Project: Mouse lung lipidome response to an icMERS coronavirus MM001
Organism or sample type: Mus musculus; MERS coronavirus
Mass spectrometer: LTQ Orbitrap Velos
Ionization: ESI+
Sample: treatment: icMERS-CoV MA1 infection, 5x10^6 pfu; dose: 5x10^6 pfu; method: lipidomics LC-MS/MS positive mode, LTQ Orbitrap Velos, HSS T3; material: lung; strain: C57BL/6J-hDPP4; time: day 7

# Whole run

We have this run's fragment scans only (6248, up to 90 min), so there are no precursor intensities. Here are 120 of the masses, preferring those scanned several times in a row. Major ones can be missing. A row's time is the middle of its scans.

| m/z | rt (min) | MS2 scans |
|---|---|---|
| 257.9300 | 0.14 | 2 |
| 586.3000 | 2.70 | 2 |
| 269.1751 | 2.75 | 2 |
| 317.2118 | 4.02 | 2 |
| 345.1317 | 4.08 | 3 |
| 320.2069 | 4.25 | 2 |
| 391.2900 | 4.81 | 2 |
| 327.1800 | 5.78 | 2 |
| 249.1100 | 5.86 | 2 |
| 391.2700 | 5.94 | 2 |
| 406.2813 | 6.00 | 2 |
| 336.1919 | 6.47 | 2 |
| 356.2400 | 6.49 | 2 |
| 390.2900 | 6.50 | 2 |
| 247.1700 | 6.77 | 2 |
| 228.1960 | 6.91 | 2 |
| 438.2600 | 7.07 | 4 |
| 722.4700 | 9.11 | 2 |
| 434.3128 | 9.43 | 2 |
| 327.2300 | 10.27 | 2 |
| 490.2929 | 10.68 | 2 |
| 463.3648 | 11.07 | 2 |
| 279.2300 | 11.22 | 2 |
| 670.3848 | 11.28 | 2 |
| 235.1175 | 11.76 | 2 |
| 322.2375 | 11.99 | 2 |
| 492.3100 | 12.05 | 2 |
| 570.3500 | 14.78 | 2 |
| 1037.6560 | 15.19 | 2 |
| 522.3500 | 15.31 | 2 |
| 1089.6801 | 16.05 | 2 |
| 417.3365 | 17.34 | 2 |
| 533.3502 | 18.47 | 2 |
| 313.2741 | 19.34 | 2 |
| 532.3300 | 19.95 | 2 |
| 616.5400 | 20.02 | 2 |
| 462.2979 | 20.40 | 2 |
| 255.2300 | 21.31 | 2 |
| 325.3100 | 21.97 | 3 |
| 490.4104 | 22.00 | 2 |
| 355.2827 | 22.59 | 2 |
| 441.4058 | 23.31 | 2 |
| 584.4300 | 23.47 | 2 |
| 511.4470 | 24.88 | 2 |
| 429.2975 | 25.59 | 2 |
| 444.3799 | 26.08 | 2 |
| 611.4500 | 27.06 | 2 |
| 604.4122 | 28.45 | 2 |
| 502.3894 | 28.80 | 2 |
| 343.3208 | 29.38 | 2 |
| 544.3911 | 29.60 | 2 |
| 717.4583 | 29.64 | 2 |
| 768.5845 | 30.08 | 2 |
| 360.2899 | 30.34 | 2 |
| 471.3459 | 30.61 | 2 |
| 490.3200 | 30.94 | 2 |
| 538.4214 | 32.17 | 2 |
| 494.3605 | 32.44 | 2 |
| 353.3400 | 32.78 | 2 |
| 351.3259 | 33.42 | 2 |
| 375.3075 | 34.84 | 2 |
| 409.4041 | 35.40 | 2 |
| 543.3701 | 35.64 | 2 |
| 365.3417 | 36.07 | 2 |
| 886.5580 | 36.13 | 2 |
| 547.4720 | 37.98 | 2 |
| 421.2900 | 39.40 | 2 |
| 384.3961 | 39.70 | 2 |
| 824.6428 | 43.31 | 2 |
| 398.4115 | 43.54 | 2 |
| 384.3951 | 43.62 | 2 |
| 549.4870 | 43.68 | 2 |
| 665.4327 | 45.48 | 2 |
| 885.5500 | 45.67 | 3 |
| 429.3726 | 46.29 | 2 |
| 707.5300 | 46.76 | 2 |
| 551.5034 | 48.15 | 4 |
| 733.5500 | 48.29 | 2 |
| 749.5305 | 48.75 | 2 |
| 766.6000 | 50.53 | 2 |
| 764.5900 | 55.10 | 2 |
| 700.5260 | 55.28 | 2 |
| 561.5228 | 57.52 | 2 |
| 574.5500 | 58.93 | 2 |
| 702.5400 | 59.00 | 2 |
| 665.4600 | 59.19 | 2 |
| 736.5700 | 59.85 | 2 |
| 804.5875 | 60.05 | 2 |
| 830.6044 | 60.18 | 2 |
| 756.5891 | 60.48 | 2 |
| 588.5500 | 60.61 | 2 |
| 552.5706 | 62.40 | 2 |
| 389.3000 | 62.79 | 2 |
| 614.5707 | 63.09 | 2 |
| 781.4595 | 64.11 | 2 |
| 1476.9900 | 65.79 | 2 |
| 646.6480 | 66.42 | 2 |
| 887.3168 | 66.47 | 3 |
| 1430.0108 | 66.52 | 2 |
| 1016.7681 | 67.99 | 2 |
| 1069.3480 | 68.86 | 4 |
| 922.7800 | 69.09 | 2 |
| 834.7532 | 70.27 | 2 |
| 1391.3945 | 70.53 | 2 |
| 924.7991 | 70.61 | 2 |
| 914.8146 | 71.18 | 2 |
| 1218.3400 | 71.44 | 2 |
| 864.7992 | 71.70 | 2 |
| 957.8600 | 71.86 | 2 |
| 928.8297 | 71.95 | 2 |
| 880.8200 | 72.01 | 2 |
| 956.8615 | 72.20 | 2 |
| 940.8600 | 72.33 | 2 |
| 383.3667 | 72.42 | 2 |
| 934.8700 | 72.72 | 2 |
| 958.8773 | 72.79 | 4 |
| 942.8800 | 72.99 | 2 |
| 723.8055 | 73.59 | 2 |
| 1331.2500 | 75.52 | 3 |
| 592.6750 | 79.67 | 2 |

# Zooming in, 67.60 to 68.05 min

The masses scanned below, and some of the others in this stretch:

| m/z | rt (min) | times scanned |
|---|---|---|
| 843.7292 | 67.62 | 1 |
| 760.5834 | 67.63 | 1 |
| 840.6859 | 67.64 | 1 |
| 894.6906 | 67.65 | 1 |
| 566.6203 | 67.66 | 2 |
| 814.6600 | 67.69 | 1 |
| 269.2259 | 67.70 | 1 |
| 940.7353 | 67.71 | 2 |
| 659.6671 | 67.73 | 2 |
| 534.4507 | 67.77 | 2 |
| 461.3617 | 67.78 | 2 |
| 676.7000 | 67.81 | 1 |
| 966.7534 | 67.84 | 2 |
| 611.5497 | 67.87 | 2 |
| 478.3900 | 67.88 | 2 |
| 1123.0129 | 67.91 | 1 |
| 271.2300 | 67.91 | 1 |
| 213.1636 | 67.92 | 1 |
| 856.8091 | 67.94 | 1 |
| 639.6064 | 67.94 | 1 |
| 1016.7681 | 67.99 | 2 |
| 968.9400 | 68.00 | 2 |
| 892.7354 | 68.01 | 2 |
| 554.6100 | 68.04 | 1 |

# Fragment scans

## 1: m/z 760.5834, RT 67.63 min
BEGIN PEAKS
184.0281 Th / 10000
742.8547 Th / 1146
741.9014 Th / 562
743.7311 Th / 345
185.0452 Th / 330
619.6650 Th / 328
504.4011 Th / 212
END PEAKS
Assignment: The ion is C42H83NO8P+. Estimated probability 0.90. Class: Glycerophospholipids.
Peak formulas, by exact mass: m/z 184.0281 C8H9O3P+•

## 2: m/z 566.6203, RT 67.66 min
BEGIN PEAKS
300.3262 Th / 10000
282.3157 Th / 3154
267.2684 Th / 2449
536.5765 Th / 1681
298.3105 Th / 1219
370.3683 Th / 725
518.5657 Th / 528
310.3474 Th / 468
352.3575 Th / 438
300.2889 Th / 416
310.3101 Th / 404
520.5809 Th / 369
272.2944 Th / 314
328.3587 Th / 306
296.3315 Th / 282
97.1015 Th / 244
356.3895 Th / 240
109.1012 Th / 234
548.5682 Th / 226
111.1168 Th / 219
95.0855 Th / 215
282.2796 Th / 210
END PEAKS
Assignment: Candidate ion formulas, none certain: C38H80NO+ 0.43. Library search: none.

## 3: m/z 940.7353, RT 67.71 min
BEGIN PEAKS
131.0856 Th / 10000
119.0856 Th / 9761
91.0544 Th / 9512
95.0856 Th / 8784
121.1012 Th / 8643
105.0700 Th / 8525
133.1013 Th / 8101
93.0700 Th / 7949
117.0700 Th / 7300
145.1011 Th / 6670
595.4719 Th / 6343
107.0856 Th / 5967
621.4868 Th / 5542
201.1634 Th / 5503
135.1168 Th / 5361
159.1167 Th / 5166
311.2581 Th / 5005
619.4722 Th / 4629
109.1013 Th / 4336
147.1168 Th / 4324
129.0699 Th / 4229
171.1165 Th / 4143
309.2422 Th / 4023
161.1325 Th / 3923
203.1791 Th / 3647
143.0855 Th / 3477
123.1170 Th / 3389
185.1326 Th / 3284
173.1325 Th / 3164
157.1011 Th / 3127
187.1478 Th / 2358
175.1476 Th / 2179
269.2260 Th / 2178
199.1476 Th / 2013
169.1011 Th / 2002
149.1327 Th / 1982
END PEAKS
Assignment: Likely formula C61H94O6 ([M+NH4]+, ion C61H98NO6+). Estimated probability 0.96. Class: Glycerolipids.
Peak formulas, by exact mass: m/z 621.4868 C41H65O4+ | m/z 619.4722 C41H63O4+ | m/z 595.4719 C39H63O4+ | m/z 311.2581 C19H35O3+ | m/z 309.2422 C19H33O3+ | m/z 269.2260 C20H29+ | m/z 203.1791 C15H23+ | m/z 201.1634 C15H21+ | m/z 199.1476 C15H19+ | m/z 187.1478 C14H19+ | m/z 185.1326 C14H17+ | m/z 175.1476 C13H19+ | m/z 173.1325 C13H17+ | m/z 171.1165 C13H15+ | m/z 169.1011 C13H13+ | m/z 161.1325 C12H17+ | m/z 159.1167 C12H15+ | m/z 157.1011 C12H13+ | m/z 149.1327 C11H17+ | m/z 147.1168 C11H15+ | m/z 145.1011 C11H13+ | m/z 143.0855 C11H11+ | m/z 135.1168 C10H15+ | m/z 133.1013 C10H13+ | m/z 131.0856 C10H11+ | m/z 129.0699 C10H9+ | m/z 123.1170 C9H15+ | m/z 121.1012 C9H13+ | m/z 119.0856 C9H11+ | m/z 117.0700 C9H9+ | m/z 109.1013 C8H13+ | m/z 107.0856 C8H11+ | m/z 105.0700 C8H9+ | m/z 95.0856 C7H11+ | m/z 93.0700 C7H9+ | m/z 91.0544 C7H7+

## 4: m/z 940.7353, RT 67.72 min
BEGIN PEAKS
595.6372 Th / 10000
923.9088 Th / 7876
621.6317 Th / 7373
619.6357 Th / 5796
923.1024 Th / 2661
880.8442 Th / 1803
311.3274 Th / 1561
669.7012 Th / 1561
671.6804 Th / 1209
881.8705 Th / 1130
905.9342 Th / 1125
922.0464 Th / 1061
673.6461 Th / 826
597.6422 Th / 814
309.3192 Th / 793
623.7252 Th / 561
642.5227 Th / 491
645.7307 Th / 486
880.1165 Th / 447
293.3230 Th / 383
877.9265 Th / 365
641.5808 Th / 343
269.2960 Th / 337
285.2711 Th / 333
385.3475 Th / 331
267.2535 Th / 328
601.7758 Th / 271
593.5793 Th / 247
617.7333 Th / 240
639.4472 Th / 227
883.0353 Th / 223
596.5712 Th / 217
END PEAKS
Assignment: Best ion formula, uncertain: C61H98NO6+.
Peak formulas, by exact mass: m/z 673.6461 C45H85O3+ | m/z 642.5227 C44H68NO2+ | m/z 621.6317 C45H81+ | m/z 619.6357 C42H83O2+ | m/z 595.6372 C40H83O2+

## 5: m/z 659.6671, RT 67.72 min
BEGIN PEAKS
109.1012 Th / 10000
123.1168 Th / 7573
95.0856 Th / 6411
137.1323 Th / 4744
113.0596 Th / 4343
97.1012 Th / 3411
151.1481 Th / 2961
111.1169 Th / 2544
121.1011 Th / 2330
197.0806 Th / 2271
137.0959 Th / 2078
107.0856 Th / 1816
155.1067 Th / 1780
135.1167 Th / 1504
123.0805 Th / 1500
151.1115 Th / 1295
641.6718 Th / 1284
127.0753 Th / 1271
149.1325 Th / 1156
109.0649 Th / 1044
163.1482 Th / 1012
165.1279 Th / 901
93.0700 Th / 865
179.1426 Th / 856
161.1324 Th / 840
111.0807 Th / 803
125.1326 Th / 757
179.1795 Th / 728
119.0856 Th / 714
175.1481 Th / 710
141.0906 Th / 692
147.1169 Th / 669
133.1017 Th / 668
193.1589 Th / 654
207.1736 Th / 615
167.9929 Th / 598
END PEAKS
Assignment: Candidate ion formulas, none certain: C45H87O2+ 0.68. Assuming C45H87O2+: assigned ions: 207.1736 C14H23O+, 193.1589 C13H21O+, 179.1795 C13H23+, 179.1426 C12H19O+, 175.1481 C13H19+, 165.1279 C11H17O+, 163.1482 C12H19+, 161.1324 C12H17+, 155.1067 C9H15O2+, 151.1481 C11H19+, 151.1115 C10H15O+, 149.1325 C11H17+, 147.1169 C11H15+, 141.0906 C8H13O2+, 137.1323 C10H17+, 137.0959 C9H13O+, 135.1167 C10H15+, 133.1017 C10H13+, 127.0753 C7H11O2+, 125.1326 C9H17+, 123.1168 C9H15+, 123.0805 C8H11O+, 121.1011 C9H13+, 119.0856 C9H11+, 113.0596 C6H9O2+, 111.1169 C8H15+, 111.0807 C7H11O+, 109.1012 C8H13+, 109.0649 C7H9O+, 107.0856 C8H11+, 97.1012 C7H13+, 95.0856 C7H11+, 93.0700 C7H9+. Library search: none.

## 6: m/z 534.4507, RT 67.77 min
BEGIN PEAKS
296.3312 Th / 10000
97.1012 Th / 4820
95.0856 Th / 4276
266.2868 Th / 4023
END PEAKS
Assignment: Best ion formula, uncertain: C33H60NO4+. Estimated probability 0.81.
Peak formulas, by exact mass: m/z 296.3312 C20H42N+ | m/z 97.1012 C7H13+ | m/z 95.0856 C7H11+

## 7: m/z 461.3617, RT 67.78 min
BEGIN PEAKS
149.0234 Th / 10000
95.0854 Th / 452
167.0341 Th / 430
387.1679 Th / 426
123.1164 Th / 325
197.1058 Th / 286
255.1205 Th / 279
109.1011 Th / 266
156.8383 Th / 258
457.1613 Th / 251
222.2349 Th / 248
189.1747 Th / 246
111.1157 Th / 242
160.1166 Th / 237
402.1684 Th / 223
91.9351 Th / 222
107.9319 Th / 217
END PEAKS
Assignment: Likely formula C29H48O4 ([M+H]+, ion C29H49O4+). Estimated probability 0.94. Class: Benzene and substituted derivatives.
Candidates for C29H48O4 [M+H]+, with the chance of each: 1-O-decyl 2-O-undecyl benzene-1,2-dicarboxylate, CCCCCCCCCCCOC(=O)c1ccccc1C(=O)OCCCCCCCCCC: 25% | CCCCCCCCCCCCCCOC(=O)c1ccccc1C(=O)OC(C(C)C)C(C)C: 4% | 2-O-heptan-2-yl 1-O-tetradecyl benzene-1,2-dicarboxylate, CCCCCCCCCCCCCCOC(=O)c1ccccc1C(=O)OC(C)CCCCC: 3% | 1-O-decyl 2-O-(9-methyldecyl) benzene-1,2-dicarboxylate, CCCCCCCCCCOC(=O)c1ccccc1C(=O)OCCCCCCCCC(C)C: 3% | none of these: 65%
Peak formulas, by exact mass: m/z 167.0341 C8H7O4+ | m/z 149.0234 C8H5O3+ | m/z 95.0854 C7H11+

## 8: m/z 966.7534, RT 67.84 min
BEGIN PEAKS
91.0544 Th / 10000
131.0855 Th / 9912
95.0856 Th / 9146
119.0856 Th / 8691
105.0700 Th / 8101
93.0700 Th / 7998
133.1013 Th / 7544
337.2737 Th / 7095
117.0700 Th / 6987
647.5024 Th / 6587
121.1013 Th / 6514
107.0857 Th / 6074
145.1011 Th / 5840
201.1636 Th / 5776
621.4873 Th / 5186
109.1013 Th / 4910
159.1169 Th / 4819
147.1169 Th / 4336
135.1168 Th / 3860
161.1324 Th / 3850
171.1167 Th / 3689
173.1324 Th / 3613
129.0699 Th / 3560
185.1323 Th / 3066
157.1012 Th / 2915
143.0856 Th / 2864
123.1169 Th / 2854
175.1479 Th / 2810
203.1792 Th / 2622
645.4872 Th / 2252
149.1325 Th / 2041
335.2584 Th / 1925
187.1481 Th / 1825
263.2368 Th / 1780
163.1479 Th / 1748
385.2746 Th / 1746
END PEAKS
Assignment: [M+NH4]+ of TG 60:13, C63H96O6 (rule-based lipid annotation).
Peak formulas, by exact mass: m/z 647.5024 C43H67O4+ | m/z 645.4872 C43H65O4+ | m/z 621.4873 C41H65O4+ | m/z 385.2746 C25H37O3+ | m/z 337.2737 C21H37O3+ | m/z 335.2584 C21H35O3+ | m/z 263.2368 C18H31O+ | m/z 203.1792 C15H23+ | m/z 201.1636 C15H21+ | m/z 187.1481 C14H19+ | m/z 185.1323 C14H17+ | m/z 175.1479 C13H19+ | m/z 173.1324 C13H17+ | m/z 171.1167 C13H15+ | m/z 163.1479 C12H19+ | m/z 161.1324 C12H17+ | m/z 159.1169 C12H15+ | m/z 157.1012 C12H13+ | m/z 149.1325 C11H17+ | m/z 147.1169 C11H15+ | m/z 145.1011 C11H13+ | m/z 143.0856 C11H11+ | m/z 135.1168 C10H15+ | m/z 133.1013 C10H13+ | m/z 131.0855 C10H11+ | m/z 129.0699 C10H9+ | m/z 123.1169 C9H15+ | m/z 121.1013 C9H13+ | m/z 119.0856 C9H11+ | m/z 117.0700 C9H9+ | m/z 109.1013 C8H13+ | m/z 107.0857 C8H11+ | m/z 105.0700 C8H9+ | m/z 95.0856 C7H11+ | m/z 93.0700 C7H9+ | m/z 91.0544 C7H7+

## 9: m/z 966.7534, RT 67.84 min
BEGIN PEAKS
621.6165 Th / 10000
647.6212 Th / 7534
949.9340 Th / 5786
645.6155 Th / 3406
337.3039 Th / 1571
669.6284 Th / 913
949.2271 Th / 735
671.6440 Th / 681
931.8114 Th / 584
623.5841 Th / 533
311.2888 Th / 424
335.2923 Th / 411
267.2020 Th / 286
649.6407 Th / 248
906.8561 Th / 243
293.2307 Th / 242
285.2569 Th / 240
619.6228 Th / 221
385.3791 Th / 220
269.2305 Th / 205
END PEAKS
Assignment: Best ion formula, uncertain: C63H100NO6+. Estimated probability 0.74.
Peak formulas, by exact mass: m/z 645.6155 C43H81O3+ | m/z 621.6165 C41H81O3+ | m/z 335.2923 C22H39O2+

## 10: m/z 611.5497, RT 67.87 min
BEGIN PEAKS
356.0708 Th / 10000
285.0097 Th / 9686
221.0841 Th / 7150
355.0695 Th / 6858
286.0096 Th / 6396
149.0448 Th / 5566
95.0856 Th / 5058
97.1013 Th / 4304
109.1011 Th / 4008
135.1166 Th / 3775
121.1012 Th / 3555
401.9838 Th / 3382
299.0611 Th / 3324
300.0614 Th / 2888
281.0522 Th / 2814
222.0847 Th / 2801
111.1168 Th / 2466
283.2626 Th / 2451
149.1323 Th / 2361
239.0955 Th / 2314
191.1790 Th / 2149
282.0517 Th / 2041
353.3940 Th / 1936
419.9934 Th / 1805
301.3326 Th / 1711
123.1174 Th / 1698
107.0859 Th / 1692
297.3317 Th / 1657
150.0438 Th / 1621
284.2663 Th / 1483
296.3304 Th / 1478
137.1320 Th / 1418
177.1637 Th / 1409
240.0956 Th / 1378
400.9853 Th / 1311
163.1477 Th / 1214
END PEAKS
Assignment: Small ions: 149.1323 C11H17+, 137.1320 C10H17+, 135.1166 C10H15+, 123.1174 C9H15+, 121.1012 C9H13+, 111.1168 C8H15+, 109.1011 C8H13+, 107.0859 C8H11+, 97.1013 C7H13+, 95.0856 C7H11+. No formula scored well. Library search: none.

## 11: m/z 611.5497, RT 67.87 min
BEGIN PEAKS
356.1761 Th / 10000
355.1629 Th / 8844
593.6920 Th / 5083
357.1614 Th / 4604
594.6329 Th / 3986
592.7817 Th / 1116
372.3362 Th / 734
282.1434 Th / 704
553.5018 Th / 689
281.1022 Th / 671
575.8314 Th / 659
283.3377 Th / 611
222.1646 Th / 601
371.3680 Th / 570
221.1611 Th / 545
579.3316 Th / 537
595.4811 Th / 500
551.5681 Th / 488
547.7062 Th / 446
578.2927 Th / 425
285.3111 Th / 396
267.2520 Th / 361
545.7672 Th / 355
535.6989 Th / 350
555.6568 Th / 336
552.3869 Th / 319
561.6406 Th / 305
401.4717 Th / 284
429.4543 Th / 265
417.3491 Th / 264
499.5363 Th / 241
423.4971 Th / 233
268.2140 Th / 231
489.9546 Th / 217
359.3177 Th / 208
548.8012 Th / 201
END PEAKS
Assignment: Reads as siloxane background ion. This scan alone may not settle the call. Estimated probability 0.93.

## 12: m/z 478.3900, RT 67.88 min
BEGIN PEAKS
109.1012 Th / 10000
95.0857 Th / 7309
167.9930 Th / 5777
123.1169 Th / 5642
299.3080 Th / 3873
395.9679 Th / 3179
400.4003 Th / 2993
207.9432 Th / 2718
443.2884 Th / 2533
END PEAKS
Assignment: Best ion formula, uncertain: C29H52NO4+. Estimated probability 0.70.
Peak formulas, by exact mass: m/z 123.1169 C9H15+ | m/z 109.1012 C8H13+ | m/z 95.0857 C7H11+

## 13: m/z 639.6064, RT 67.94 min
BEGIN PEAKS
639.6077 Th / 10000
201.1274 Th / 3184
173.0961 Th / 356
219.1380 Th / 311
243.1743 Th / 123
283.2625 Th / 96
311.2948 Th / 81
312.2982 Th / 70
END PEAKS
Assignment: Candidate ion formulas, none certain: C44H79O2+ 0.87. The first would be C44H78O2 as [M+H]+. Assuming C44H79O2+: assigned ions: 219.1380 C14H19O2+, 201.1274 C14H17O+, 173.0961 C12H13O+. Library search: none.

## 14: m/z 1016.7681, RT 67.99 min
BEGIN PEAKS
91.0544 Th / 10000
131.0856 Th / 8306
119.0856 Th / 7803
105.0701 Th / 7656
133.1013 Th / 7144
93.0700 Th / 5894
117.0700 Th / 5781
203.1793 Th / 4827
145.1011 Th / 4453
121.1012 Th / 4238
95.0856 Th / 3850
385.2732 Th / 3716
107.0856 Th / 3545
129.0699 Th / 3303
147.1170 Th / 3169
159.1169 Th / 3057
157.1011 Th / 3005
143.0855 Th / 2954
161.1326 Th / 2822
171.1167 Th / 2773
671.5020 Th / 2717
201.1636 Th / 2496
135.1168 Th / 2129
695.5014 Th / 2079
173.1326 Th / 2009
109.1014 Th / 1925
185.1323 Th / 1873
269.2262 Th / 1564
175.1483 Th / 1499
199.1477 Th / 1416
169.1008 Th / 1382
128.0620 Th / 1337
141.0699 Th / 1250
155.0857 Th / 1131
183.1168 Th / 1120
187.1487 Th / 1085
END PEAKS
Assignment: Likely formula C67H98O6 ([M+NH4]+, ion C67H102NO6+). Estimated probability 0.97. Class: Glycerolipids.
Peak formulas, by exact mass: m/z 695.5014 C47H67O4+ | m/z 671.5020 C45H67O4+ | m/z 385.2732 C25H37O3+ | m/z 269.2262 C20H29+ | m/z 203.1793 C15H23+ | m/z 201.1636 C15H21+ | m/z 199.1477 C15H19+ | m/z 187.1487 C14H19+ | m/z 185.1323 C14H17+ | m/z 183.1168 C14H15+ | m/z 175.1483 C13H19+ | m/z 173.1326 C13H17+ | m/z 171.1167 C13H15+ | m/z 169.1008 C13H13+ | m/z 161.1326 C12H17+ | m/z 159.1169 C12H15+ | m/z 157.1011 C12H13+ | m/z 155.0857 C12H11+ | m/z 147.1170 C11H15+ | m/z 145.1011 C11H13+ | m/z 143.0855 C11H11+ | m/z 141.0699 C11H9+ | m/z 135.1168 C10H15+ | m/z 133.1013 C10H13+ | m/z 131.0856 C10H11+ | m/z 129.0699 C10H9+ | m/z 128.0620 C10H8+• | m/z 121.1012 C9H13+ | m/z 119.0856 C9H11+ | m/z 117.0700 C9H9+ | m/z 109.1014 C8H13+ | m/z 107.0856 C8H11+ | m/z 105.0701 C8H9+ | m/z 95.0856 C7H11+ | m/z 93.0700 C7H9+ | m/z 91.0544 C7H7+

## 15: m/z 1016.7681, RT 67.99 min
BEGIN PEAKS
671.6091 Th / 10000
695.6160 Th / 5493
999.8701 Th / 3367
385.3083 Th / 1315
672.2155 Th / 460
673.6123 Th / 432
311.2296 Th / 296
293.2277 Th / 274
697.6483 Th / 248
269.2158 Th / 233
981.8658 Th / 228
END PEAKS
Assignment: Likely formula C67H98O6 ([M+NH4]+, ion C67H102NO6+). Estimated probability 0.91. Class: Glycerolipids. This scan alone may not settle the call.
Peak formulas, by exact mass: m/z 671.6091 C48H79O+ | m/z 385.3083 C26H41O2+

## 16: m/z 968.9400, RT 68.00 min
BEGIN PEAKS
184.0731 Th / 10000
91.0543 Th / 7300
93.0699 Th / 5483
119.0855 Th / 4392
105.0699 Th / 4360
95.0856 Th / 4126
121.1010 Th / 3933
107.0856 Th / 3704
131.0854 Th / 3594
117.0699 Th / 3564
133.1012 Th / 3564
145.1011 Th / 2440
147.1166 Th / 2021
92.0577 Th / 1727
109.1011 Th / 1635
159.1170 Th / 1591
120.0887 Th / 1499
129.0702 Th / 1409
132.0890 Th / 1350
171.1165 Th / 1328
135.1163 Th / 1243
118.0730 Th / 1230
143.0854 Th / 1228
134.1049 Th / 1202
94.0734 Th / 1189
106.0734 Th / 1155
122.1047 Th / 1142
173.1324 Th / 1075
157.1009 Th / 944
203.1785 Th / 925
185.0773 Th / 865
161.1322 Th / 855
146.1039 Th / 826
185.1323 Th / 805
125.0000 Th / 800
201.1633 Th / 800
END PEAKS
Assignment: Small ions: 173.1324 C13H17+, 161.1322 C12H17+, 159.1170 C12H15+, 157.1009 C12H13+, 147.1166 C11H15+, 145.1011 C11H13+, 143.0854 C11H11+, 133.1012 C10H13+, 131.0854 C10H11+, 129.0702 C10H9+, 121.1010 C9H13+, 119.0855 C9H11+, 117.0699 C9H9+, 109.1011 C8H13+, 107.0856 C8H11+, 105.0699 C8H9+, 95.0856 C7H11+, 93.0699 C7H9+, 91.0543 C7H7+. No formula scored well. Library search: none.

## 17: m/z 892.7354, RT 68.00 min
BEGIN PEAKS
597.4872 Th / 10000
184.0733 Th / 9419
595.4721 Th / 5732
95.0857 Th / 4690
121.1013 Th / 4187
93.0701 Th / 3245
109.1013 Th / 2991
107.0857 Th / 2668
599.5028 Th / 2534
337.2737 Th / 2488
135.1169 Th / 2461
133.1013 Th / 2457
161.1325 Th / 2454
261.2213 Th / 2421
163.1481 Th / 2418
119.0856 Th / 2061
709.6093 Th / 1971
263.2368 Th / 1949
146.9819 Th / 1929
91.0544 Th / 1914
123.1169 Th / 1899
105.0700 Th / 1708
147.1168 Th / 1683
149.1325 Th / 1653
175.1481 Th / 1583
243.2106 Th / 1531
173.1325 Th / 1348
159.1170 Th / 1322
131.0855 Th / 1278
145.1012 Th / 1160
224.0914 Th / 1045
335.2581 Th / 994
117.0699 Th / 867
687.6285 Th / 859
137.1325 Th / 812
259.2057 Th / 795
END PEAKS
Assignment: [M+NH4]+ of TG 54:8, C57H94O6 (rule-based lipid annotation).
Peak formulas, by exact mass: m/z 709.6093 C47H81O4+ | m/z 687.6285 C45H83O4+ | m/z 599.5028 C39H67O4+ | m/z 597.4872 C39H65O4+ | m/z 595.4721 C39H63O4+ | m/z 337.2737 C21H37O3+ | m/z 335.2581 C21H35O3+ | m/z 263.2368 C18H31O+ | m/z 261.2213 C18H29O+ | m/z 259.2057 C18H27O+ | m/z 243.2106 C18H27+ | m/z 224.0914 C11H14NO4+ | m/z 175.1481 C13H19+ | m/z 173.1325 C13H17+ | m/z 163.1481 C12H19+ | m/z 161.1325 C12H17+ | m/z 159.1170 C12H15+ | m/z 149.1325 C11H17+ | m/z 147.1168 C11H15+ | m/z 145.1012 C11H13+ | m/z 137.1325 C10H17+ | m/z 135.1169 C10H15+ | m/z 133.1013 C10H13+ | m/z 131.0855 C10H11+ | m/z 123.1169 C9H15+ | m/z 121.1013 C9H13+ | m/z 119.0856 C9H11+ | m/z 117.0699 C9H9+ | m/z 109.1013 C8H13+ | m/z 107.0857 C8H11+ | m/z 105.0700 C8H9+ | m/z 95.0857 C7H11+ | m/z 93.0701 C7H9+ | m/z 91.0544 C7H7+

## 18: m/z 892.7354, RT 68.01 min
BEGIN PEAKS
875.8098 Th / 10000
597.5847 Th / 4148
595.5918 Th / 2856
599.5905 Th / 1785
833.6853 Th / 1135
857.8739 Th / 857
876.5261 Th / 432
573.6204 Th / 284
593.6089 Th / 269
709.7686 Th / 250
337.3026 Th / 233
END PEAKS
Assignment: The ion is C57H98NO6+. This scan alone may not settle the call. Much of the strong signal is not assigned to this ion.

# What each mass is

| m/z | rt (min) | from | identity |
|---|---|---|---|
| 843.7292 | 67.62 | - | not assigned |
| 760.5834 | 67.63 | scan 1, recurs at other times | C42H83NO8P+ (perhaps background, or a peak's tail) |
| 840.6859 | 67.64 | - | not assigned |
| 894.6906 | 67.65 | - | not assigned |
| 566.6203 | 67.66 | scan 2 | not assigned |
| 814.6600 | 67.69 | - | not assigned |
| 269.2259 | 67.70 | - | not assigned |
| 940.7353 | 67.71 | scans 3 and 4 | probably C61H94O6 [M+NH4]+ |
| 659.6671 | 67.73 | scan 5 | not assigned |
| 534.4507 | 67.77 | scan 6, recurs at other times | tentatively C33H60NO4+ (perhaps background, or a peak's tail) |
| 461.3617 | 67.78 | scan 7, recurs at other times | probably C29H48O4 [M+H]+ (perhaps background, or a peak's tail) |
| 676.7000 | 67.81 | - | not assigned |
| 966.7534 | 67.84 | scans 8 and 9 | TG 60:13, C63H96O6 [M+NH4]+ |
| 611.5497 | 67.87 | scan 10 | not assigned |
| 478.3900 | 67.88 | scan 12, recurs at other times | tentatively C29H52NO4+ (perhaps background, or a peak's tail) |
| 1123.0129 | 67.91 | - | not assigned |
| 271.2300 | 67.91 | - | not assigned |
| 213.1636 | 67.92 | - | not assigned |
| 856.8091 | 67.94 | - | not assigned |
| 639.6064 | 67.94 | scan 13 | not assigned |
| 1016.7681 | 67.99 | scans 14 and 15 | probably C67H98O6 [M+NH4]+ |
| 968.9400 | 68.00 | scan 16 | not assigned |
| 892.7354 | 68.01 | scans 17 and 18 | TG 54:8, C57H94O6 [M+NH4]+ |
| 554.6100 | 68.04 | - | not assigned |